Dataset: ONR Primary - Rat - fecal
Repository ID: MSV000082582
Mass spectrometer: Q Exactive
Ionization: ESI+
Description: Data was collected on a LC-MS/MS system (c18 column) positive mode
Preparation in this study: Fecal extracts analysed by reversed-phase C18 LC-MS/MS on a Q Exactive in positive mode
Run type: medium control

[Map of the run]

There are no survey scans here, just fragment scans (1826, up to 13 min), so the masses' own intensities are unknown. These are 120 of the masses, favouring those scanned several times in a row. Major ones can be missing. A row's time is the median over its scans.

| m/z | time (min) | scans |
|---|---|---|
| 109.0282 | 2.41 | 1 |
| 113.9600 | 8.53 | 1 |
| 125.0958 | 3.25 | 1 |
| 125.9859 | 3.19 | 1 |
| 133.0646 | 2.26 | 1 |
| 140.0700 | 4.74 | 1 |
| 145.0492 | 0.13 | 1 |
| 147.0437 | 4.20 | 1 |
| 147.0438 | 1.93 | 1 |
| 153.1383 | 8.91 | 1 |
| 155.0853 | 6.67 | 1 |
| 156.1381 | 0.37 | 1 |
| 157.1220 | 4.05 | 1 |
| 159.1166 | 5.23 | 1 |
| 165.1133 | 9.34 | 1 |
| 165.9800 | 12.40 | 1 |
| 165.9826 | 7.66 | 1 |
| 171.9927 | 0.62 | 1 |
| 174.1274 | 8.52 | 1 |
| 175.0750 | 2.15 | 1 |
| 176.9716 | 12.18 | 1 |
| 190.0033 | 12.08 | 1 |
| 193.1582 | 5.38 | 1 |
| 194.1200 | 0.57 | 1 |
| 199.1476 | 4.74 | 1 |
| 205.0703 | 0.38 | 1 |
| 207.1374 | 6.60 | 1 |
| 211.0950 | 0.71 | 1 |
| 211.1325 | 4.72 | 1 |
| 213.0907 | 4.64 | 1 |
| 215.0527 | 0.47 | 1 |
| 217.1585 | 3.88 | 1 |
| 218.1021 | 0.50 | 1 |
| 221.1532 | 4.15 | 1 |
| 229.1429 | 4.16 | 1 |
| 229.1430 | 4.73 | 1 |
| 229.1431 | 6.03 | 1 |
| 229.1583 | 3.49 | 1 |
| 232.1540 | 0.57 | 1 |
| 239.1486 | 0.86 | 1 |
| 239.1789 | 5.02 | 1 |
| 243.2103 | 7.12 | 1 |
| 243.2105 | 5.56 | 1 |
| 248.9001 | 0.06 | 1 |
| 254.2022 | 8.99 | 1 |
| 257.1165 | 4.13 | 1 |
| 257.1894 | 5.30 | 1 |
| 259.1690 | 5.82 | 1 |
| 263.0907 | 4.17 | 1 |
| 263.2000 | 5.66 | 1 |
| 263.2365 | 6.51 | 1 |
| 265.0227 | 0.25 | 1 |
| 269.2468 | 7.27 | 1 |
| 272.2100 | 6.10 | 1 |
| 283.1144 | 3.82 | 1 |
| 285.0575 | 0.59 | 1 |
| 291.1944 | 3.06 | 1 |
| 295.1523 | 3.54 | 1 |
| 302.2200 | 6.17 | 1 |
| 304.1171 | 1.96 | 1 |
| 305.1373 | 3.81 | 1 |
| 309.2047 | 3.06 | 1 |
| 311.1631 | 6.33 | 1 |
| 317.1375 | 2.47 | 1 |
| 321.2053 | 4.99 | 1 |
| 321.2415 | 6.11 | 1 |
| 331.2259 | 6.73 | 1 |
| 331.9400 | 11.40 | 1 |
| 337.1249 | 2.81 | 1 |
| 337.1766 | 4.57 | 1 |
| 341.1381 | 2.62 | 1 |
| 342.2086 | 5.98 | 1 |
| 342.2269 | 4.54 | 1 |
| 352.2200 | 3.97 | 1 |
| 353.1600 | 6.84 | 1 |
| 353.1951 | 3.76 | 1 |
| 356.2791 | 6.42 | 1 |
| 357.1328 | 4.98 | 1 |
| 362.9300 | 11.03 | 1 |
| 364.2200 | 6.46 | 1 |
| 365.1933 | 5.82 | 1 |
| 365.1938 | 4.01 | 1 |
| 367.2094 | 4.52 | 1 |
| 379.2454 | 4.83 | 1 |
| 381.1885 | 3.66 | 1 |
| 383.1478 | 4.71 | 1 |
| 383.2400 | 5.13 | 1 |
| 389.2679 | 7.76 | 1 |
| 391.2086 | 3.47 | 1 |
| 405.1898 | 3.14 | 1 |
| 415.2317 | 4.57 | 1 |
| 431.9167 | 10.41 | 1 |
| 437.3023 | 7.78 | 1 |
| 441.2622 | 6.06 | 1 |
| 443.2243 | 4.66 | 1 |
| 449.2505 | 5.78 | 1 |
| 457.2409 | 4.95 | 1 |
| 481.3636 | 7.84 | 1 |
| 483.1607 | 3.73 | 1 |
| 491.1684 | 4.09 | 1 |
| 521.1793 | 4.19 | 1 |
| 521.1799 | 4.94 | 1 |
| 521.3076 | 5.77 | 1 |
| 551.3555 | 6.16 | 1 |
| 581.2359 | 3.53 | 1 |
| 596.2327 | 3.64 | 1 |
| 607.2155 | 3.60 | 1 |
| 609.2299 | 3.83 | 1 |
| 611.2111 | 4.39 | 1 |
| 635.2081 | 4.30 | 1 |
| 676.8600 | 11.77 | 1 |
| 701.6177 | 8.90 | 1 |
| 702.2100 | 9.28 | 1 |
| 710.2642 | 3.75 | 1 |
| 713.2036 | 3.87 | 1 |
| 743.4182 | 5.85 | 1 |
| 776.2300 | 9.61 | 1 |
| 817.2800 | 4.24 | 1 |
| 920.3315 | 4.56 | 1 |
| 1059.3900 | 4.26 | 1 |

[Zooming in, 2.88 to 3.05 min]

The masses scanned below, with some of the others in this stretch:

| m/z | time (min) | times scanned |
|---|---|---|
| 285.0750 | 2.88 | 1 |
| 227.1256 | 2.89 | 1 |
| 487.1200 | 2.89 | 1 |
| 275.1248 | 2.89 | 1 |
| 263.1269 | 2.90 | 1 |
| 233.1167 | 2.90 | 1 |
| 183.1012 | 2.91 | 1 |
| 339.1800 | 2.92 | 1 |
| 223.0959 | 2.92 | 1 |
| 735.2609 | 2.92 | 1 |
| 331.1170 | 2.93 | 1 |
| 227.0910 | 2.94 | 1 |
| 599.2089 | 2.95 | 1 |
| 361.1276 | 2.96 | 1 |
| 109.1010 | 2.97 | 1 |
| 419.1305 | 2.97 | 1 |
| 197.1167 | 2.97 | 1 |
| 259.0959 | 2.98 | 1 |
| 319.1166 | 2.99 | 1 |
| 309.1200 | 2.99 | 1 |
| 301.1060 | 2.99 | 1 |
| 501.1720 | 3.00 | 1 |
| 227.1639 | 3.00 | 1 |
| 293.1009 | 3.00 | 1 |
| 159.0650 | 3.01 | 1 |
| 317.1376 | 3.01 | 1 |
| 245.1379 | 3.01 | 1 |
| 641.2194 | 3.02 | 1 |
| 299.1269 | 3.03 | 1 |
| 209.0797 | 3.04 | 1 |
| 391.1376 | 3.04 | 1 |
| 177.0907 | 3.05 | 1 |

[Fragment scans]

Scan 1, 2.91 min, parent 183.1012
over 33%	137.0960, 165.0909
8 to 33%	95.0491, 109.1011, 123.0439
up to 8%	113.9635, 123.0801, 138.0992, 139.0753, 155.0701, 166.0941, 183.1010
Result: Likely formula C10H14O3 ([M+H]+, ion C10H15O3+). Estimated probability 0.93.
Peak assignments: 183.1010 = C10H15O3+ (precursor); 165.0909 = C10H13O2+ (loss of H2O); 155.0701 = C8H11O3+ (loss of C2H4); 139.0753 = C8H11O2+ (loss of C2H4O); 137.0960 = C9H13O+ (loss of CH2O2); 123.0801 = C8H11O+ (loss of C2H4O2); 123.0439 = C7H7O2+ (loss of C3H8O); 109.1011 = C8H13+ (loss of C2H2O3); 95.0491 = C6H7O+ (loss of C4H8O2)

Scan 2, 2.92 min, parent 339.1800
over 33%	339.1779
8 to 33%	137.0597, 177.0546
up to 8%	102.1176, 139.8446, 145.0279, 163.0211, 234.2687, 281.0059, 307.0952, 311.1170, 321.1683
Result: Ranked ion formulas (unconfirmed): C18H27O6+ 0.88. If right, neutral C18H26O6, [M+H]+. Assuming C18H27O6+: fragment formulas: 321.1683 C18H25O5+, 177.0546 C10H9O3+, 145.0279 C9H5O2+, 137.0597 C8H9O2+.

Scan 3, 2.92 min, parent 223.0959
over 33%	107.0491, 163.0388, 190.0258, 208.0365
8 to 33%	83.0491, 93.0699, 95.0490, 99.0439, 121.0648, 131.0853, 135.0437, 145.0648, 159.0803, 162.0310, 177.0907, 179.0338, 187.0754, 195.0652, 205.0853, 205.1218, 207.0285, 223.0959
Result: Likely formula C12H14O4 ([M+H]+, ion C12H15O4+). Estimated probability 0.93.
Peak assignments: 223.0959 = C12H15O4+ (precursor); 205.0853 = C12H13O3+ (loss of H2O); 195.0652 = C10H11O4+ (loss of C2H4); 187.0754 = C12H11O2+ (loss of 2 H2O); 179.0338 = C9H7O4+ (loss of C3H8); 177.0907 = C11H13O2+ (loss of CH2O2); 163.0388 = C9H7O3+ (loss of C3H8O); 162.0310 = C9H6O3+•; 159.0803 = C11H11O+ (loss of CH2O2 + H2O); 145.0648 = C10H9O+ (loss of C2H6O3); 135.0437 = C8H7O2+ (loss of C4H8O2); 131.0853 = C10H11+ (loss of C2H4O4); 121.0648 = C8H9O+; 107.0491 = C7H7O+; 99.0439 = C5H7O2+; 95.0490 = C6H7O+; 93.0699 = C7H9+; 83.0491 = C5H7O+
Candidates for C12H14O4 [M+H]+, with the chance of each: 3-[4-(2-carboxyethyl)phenyl]propanoic acid, O=C(O)CCc1ccc(CCC(=O)O)cc1 (0.09); O=C(Cc1ccc(O)cc1)OCC=CCO (in silico) (0.08); none of these (0.83)

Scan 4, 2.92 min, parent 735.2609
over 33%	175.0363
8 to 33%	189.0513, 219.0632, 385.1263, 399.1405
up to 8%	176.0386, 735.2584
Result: Best ion formula, uncertain: C37H44NaO14+. Estimated probability 0.66.
Peak assignments: 735.2584 = C37H44NaO14+ (precursor); 399.1405 = C20H24NaO7+; 385.1263 = C19H22NaO7+; 219.0632 = C10H12NaO4+; 189.0513 = C9H10NaO3+; 175.0363 = C8H8NaO3+
Candidates for C37H44O14 [M+Na]+, with the chance of each: COc1cc(C(O)C(CO)Oc2ccc(C(O)C(CO)Oc3ccc(C(O)C(CO)c4ccc(O)c(OC)c4)cc3OC)cc2OC)ccc1O (0.13); none of these (0.87)

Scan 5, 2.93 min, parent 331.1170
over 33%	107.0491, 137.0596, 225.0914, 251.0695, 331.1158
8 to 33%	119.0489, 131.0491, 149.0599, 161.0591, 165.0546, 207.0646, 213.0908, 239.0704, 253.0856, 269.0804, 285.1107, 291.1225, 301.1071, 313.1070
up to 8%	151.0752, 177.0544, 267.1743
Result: Ion formula C18H19O6+; adduct and structure open. Estimated probability 0.99.
Peak assignments: 331.1158 = C18H19O6+ (precursor); 313.1070 = C18H17O5+ (loss of H2O); 301.1071 = C17H17O5+ (loss of CH2O); 269.0804 = C16H13O4+ (loss of C2H6O2); 253.0856 = C16H13O3+ (loss of C2H6O3); 251.0695 = C16H11O3+; 239.0704 = C15H11O3+ (loss of C3H8O3); 225.0914 = C15H13O2+; 213.0908 = C14H13O2+; 207.0646 = C11H11O4+; 177.0544 = C10H9O3+; 165.0546 = C9H9O3+; 161.0591 = C10H9O2+; 151.0752 = C9H11O2+; 149.0599 = C9H9O2+; 137.0596 = C8H9O2+; 131.0491 = C9H7O+; 119.0489 = C8H7O+; 107.0491 = C7H7O+
Candidates for C18H18O6 [M+H]+, with the chance of each: Ficusal, COc1cc(C2Oc3c(OC)cc(C=O)cc3C2CO)ccc1O (0.09); COc1cc(O)cc(C2Oc3c(OC)cc(C=O)cc3C2CO)c1 (0.05); none of these (0.86)

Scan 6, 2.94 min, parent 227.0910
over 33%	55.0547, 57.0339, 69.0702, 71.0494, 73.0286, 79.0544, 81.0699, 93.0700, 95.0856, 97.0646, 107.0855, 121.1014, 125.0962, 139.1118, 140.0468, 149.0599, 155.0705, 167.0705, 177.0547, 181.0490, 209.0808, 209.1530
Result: Likely formula C11H14O5 ([M+H]+, ion C11H15O5+). Estimated probability 0.98.
Peak assignments: 209.0808 = C11H13O4+ (loss of H2O); 181.0490 = C9H9O4+ (loss of C2H6O); 177.0547 = C10H9O3+; 167.0705 = C9H11O3+ (loss of C2H4O2); 155.0705 = C8H11O3+ (loss of C3H4O2); 149.0599 = C9H9O2+ (loss of C2H6O3); 140.0468 = C7H8O3+•; 139.1118 = C9H15O+ (loss of C2O4); 125.0962 = C8H13O+; 121.1014 = C9H13+; 107.0855 = C8H11+; 97.0646 = C6H9O+; 95.0856 = C7H11+; 93.0700 = C7H9+; 81.0699 = C6H9+; 79.0544 = C6H7+; 73.0286 = C3H5O2+; 71.0494 = C4H7O+; 69.0702 = C5H9+; 57.0339 = C3H5O+; 55.0547 = C4H7+
Candidates for C11H14O5 [M+H]+, with the chance of each: COc1cc(C(=O)CCO)cc(OC)c1O (0.06); 3-hydroxy-1-(2-hydroxy-4,6-dimethoxyphenyl)propan-1-one, COc1cc(O)c(C(=O)CCO)c(OC)c1 (0.04); 3-hydroxy-1-(2-hydroxy-4,5-dimethoxyphenyl)propan-1-one, COc1cc(O)c(C(=O)CCO)cc1OC (0.04); none of these (0.86)

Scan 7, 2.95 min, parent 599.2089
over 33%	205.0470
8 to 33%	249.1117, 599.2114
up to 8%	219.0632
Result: Likely formula C29H36O12 ([M+Na]+, ion C29H36NaO12+). Estimated probability 0.99.
Peak assignments: 599.2114 = C29H36NaO12+ (precursor); 249.1117 = C14H17O4+; 219.0632 = C10H12NaO4+; 205.0470 = C9H10NaO4+

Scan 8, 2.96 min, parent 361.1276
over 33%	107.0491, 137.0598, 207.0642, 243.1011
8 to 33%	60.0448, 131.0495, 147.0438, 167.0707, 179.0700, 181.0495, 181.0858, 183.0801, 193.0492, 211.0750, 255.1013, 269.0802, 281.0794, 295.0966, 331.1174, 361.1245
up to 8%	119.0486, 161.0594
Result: Likely formula C19H20O7 ([M+H]+, ion C19H21O7+). Estimated probability 0.74.
Peak assignments: 361.1245 = C19H21O7+ (precursor); 331.1174 = C18H19O6+ (loss of CH2O); 295.0966 = C18H15O4+; 269.0802 = C16H13O4+ (loss of C3H8O3); 255.1013 = C16H15O3+; 243.1011 = C15H15O3+; 211.0750 = C14H11O2+; 207.0642 = C11H11O4+; 193.0492 = C10H9O4+; 183.0801 = C13H11O+; 181.0858 = C10H13O3+; 181.0495 = C9H9O4+; 179.0700 = C10H11O3+; 167.0707 = C9H11O3+; 161.0594 = C10H9O2+; 147.0438 = C9H7O2+; 137.0598 = C8H9O2+; 131.0495 = C9H7O+; 119.0486 = C8H7O+; 107.0491 = C7H7O+
Candidates for C19H20O7 [M+H]+, with the chance of each: Curlignan, COC(=O)c1cc(OC)c2c(c1)C(CO)C(c1ccc(O)c(OC)c1)O2 (0.15); COc1cc(C2Oc3c(O)cc(COC(C)=O)cc3C2CO)ccc1O (0.03); COc1cc(C2CC(=O)c3c(O)c(C)c(O)c(C)c3O2)cc(O)c1OC (0.03); none of these (0.79)

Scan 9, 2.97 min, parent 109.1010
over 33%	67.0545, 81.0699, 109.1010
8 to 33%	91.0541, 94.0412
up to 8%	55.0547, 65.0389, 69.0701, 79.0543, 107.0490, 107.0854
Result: Ion formula C8H13+; adduct and structure open. Estimated probability 1.00.
Peak assignments: 109.1010 = C8H13+ (precursor); 81.0699 = C6H9+ (loss of C2H4); 79.0543 = C6H7+ (loss of C2H6); 69.0701 = C5H9+ (loss of C3H4); 67.0545 = C5H7+ (loss of C3H6); 65.0389 = C5H5+ (loss of C3H8); 55.0547 = C4H7+ (loss of C4H6)

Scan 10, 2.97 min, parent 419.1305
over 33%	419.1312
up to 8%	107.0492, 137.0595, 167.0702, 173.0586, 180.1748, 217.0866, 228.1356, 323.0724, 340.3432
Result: Best ion formula, uncertain: C19H24NaO9+. This ion alone may not settle the call. Estimated probability 0.57.
Peak assignments: 419.1312 = C19H24NaO9+ (precursor); 323.0724 = C13H16NaO8+ (loss of C6H8O); 217.0866 = C13H13O3+; 173.0586 = C11H9O2+; 167.0702 = C9H11O3+; 137.0595 = C8H9O2+; 107.0492 = C7H7O+

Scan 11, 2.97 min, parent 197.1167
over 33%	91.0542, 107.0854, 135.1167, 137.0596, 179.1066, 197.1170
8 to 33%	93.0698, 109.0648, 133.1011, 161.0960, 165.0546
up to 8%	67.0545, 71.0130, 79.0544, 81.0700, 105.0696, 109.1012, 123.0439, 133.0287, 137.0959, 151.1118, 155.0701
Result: Loliolide, C11H16O3, [M+H]+, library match (level 2). SMILES CC1(C)CC(O)CC2(C)OC(=O)C=C12. Belongs to Organoheterocyclic compounds / Benzofurans.
Peak assignments: 197.1170 = C11H17O3+ (precursor); 179.1066 = C11H15O2+ (loss of H2O); 161.0960 = C11H13O+ (loss of 2 H2O); 151.1118 = C10H15O+ (loss of CH2O2); 137.0959 = C9H13O+ (loss of C2H4O2); 137.0596 = C8H9O2+ (loss of C3H8O); 135.1167 = C10H15+ (loss of CH2O3); 133.1011 = C10H13+ (loss of CH2O2 + H2O); 123.0439 = C7H7O2+ (loss of C4H10O); 109.1012 = C8H13+ (loss of C3H4O3); 109.0648 = C7H9O+ (loss of C4H8O2); 107.0854 = C8H11+ (loss of C3H6O3); 105.0696 = C8H9+ (loss of C3H8O3); 93.0698 = C7H9+; 91.0542 = C7H7+; 81.0700 = C6H9+; 79.0544 = C6H7+

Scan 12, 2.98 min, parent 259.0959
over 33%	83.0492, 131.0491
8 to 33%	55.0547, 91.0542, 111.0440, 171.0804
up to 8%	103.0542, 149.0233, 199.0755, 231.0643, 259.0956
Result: Ion formula C15H15O4+; adduct and structure open. Estimated probability 1.00.
Peak assignments: 259.0956 = C15H15O4+ (precursor); 231.0643 = C13H11O4+ (loss of C2H4); 199.0755 = C13H11O2+ (loss of C2H4O2); 171.0804 = C12H11O+ (loss of C3H4O3); 149.0233 = C8H5O3+; 131.0491 = C9H7O+; 111.0440 = C6H7O2+; 103.0542 = C8H7+; 91.0542 = C7H7+; 83.0492 = C5H7O+; 55.0547 = C4H7+

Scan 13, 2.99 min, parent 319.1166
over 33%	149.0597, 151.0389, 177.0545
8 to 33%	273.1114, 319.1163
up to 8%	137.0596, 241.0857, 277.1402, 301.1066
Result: Likely formula C17H18O6 ([M+H]+, ion C17H19O6+). Estimated probability 1.00.
Peak assignments: 319.1163 = C17H19O6+ (precursor); 301.1066 = C17H17O5+ (loss of H2O); 273.1114 = C16H17O4+ (loss of CH2O2); 241.0857 = C15H13O3+ (loss of C2H6O3); 177.0545 = C10H9O3+; 151.0389 = C8H7O3+; 149.0597 = C9H9O2+; 137.0596 = C8H9O2+
Candidates for C17H18O6 [M+H]+, with the chance of each: COc1cc(C(=O)C(CO)c2ccc(O)c(OC)c2)ccc1O (0.36); Erone, COc1cc(C(=O)C(CO)Oc2ccccc2OC)ccc1O (0.18); COc1ccc(C(=O)C(O)Cc2ccc(O)c(OC)c2)c(O)c1 (0.07); COc1ccc(O)c(C(=O)C(CO)c2ccc(OC)c(O)c2)c1 (0.04); none of these (0.35)

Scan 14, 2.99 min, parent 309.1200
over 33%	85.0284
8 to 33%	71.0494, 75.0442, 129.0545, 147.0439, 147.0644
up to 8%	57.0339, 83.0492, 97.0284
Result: Low-mass fragments fit 129.0545 C6H9O3+, 97.0284 C5H5O2+, 85.0284 C4H5O2+, 75.0442 C3H7O2+, 71.0494 C4H7O+, 57.0339 C3H5O+.

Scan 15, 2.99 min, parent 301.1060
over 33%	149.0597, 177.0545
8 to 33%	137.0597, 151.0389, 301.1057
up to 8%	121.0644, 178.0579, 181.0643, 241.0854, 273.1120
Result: Elutes with scan 13, and together they fit one molecule, C17H18O6, as [M+H]+ there and [M+H-H2O]+ here. So this ion is probably C17H17O5+.
Peak assignments: 301.1057 = C17H17O5+ (precursor); 273.1120 = C16H17O4+ (loss of CO); 241.0854 = C15H13O3+ (loss of C2H4O2); 181.0643 = C13H9O+; 177.0545 = C10H9O3+; 151.0389 = C8H7O3+; 149.0597 = C9H9O2+; 137.0597 = C8H9O2+; 121.0644 = C8H9O+

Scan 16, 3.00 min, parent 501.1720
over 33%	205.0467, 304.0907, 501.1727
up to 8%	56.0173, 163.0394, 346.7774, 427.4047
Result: Likely formula C24H30O10 ([M+Na]+, ion C24H30NaO10+). Estimated probability 0.92.
Peak assignments: 501.1727 = C24H30NaO10+ (precursor); 304.0907 = C14H17NaO6+•; 205.0467 = C9H10NaO4+; 163.0394 = C9H7O3+

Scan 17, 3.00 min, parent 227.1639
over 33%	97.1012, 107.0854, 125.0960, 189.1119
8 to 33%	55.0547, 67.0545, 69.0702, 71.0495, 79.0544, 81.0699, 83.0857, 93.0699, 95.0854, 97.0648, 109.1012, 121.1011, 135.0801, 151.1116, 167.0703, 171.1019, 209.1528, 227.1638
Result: Ion formula C13H23O3+; adduct and structure open. Estimated probability 1.00.
Peak assignments: 227.1638 = C13H23O3+ (precursor); 209.1528 = C13H21O2+ (loss of H2O); 171.1019 = C9H15O3+ (loss of C4H8); 151.1116 = C10H15O+ (loss of C3H8O2); 125.0960 = C8H13O+; 121.1011 = C9H13+; 109.1012 = C8H13+; 107.0854 = C8H11+; 97.1012 = C7H13+; 97.0648 = C6H9O+; 95.0854 = C7H11+; 93.0699 = C7H9+; 83.0857 = C6H11+; 81.0699 = C6H9+; 79.0544 = C6H7+; 71.0495 = C4H7O+; 69.0702 = C5H9+; 67.0545 = C5H7+; 55.0547 = C4H7+

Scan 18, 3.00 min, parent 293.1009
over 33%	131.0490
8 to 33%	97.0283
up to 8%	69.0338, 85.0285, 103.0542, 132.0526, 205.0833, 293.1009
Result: Ion formula C15H17O6+; adduct and structure open. Estimated probability 1.00. Likely class: Cinnamic acids and derivatives.
Peak assignments: 293.1009 = C15H17O6+ (precursor); 131.0490 = C9H7O+; 103.0542 = C8H7+; 97.0283 = C5H5O2+; 85.0285 = C4H5O2+; 69.0338 = C4H5O+

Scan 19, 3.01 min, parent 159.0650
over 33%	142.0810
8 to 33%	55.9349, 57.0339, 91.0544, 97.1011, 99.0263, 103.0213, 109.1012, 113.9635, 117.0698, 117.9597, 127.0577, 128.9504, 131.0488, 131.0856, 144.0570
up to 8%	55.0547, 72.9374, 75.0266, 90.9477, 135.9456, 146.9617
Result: Best ion formula, uncertain: C7H11O4+.

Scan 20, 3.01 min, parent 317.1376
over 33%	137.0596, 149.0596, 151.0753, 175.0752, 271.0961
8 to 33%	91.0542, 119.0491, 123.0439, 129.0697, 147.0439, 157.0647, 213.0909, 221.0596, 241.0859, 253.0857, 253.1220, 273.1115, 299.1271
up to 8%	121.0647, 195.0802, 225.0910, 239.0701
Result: Likely formula C18H20O5 ([M+H]+, ion C18H21O5+). Estimated probability 0.96.
Peak assignments: 299.1271 = C18H19O4+ (loss of H2O); 273.1115 = C16H17O4+ (loss of C2H4O); 271.0961 = C16H15O4+ (loss of C2H6O); 253.1220 = C17H17O2+ (loss of CH2O2 + H2O); 253.0857 = C16H13O3+; 241.0859 = C15H13O3+ (loss of C3H8O2); 239.0701 = C15H11O3+; 225.0910 = C15H13O2+ (loss of C3H8O3); 221.0596 = C15H9O2+; 213.0909 = C14H13O2+; 195.0802 = C14H11O+; 175.0752 = C11H11O2+; 157.0647 = C11H9O+; 151.0753 = C9H11O2+; 149.0596 = C9H9O2+; 147.0439 = C9H7O2+; 137.0596 = C8H9O2+; 129.0697 = C10H9+; 123.0439 = C7H7O2+; 121.0647 = C8H9O+; 119.0491 = C8H7O+; 91.0542 = C7H7+

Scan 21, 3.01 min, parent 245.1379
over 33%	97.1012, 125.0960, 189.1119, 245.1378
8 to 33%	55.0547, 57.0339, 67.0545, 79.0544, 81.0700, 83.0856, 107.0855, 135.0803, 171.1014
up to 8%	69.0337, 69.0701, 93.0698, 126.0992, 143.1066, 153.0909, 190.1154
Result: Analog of Diethyl 2-methyl-3-oxosuccinate (CCOC(=O)C(=O)C(C)C(=O)OCC); mass difference +42.0470, +C3H6. Formula C12H20O5, [M+H]+. Treat the relationship as a lead only.
Peak assignments: 245.1378 = C12H21O5+ (precursor); 189.1119 = C9H17O4+ (loss of C3H4O); 171.1014 = C9H15O3+ (loss of C3H6O2); 153.0909 = C9H13O2+ (loss of C3H8O3); 135.0803 = C9H11O+; 125.0960 = C8H13O+; 107.0855 = C8H11+; 97.1012 = C7H13+; 93.0698 = C7H9+; 83.0856 = C6H11+; 81.0700 = C6H9+; 79.0544 = C6H7+; 69.0701 = C5H9+; 69.0337 = C4H5O+; 67.0545 = C5H7+; 57.0339 = C3H5O+; 55.0547 = C4H7+

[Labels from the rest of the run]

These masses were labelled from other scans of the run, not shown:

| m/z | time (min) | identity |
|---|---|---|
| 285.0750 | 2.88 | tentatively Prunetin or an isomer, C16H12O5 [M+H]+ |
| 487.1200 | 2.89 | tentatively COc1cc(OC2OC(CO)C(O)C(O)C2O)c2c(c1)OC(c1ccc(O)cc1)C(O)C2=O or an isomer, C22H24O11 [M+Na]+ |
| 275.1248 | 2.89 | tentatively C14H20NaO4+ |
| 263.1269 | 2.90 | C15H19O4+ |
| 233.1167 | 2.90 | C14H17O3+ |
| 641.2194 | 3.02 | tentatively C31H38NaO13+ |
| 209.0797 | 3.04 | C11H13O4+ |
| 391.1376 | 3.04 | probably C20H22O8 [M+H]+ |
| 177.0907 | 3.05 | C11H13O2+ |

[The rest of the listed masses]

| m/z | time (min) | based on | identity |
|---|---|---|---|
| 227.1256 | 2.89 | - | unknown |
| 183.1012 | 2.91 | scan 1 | probably C10H14O3 [M+H]+ |
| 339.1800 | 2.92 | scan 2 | unknown |
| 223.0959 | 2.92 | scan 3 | probably C12H14O4 [M+H]+ |
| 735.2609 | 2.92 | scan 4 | tentatively C37H44NaO14+ |
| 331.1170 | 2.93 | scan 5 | C18H19O6+ |
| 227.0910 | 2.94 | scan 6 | probably C11H14O5 [M+H]+ |
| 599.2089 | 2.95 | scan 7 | probably C29H36O12 [M+Na]+ |
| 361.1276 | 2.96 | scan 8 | probably C19H20O7 [M+H]+ |
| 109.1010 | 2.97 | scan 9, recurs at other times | C8H13+ (perhaps background, or a peak's tail) |
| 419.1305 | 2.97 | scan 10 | tentatively C19H24NaO9+ |
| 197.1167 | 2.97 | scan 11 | putatively Loliolide, C11H16O3 [M+H]+ |
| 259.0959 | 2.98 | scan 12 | C15H15O4+ |
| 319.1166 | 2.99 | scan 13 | probably C17H18O6 [M+H]+ |
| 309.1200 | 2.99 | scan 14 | unknown |
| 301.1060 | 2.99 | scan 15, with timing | probably [M+H-H2O]+ of the molecule that gives 319.1166 (C17H18O6) |
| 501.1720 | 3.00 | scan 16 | probably C24H30O10 [M+Na]+ |
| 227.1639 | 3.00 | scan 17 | C13H23O3+ |
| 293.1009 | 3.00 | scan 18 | C15H17O6+ |
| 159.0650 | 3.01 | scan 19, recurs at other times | tentatively C7H11O4+ (perhaps background, or a peak's tail) |
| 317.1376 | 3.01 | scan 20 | probably C18H20O5 [M+H]+ |
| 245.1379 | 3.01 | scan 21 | probably C12H20O5 [M+H]+ |
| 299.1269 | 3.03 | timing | probably [M+H-H2O]+ of the molecule that gives 317.1376 (C18H20O5) |

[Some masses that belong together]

- At 2.99 min, 2 masses probably come from one molecule, C17H18O6: 319.1166 [M+H]+ and 301.1060 [M+H-H2O]+.
- At 3.01 min, 2 masses probably come from one molecule, C18H20O5: 317.1376 [M+H]+ and 299.1269 [M+H-H2O]+.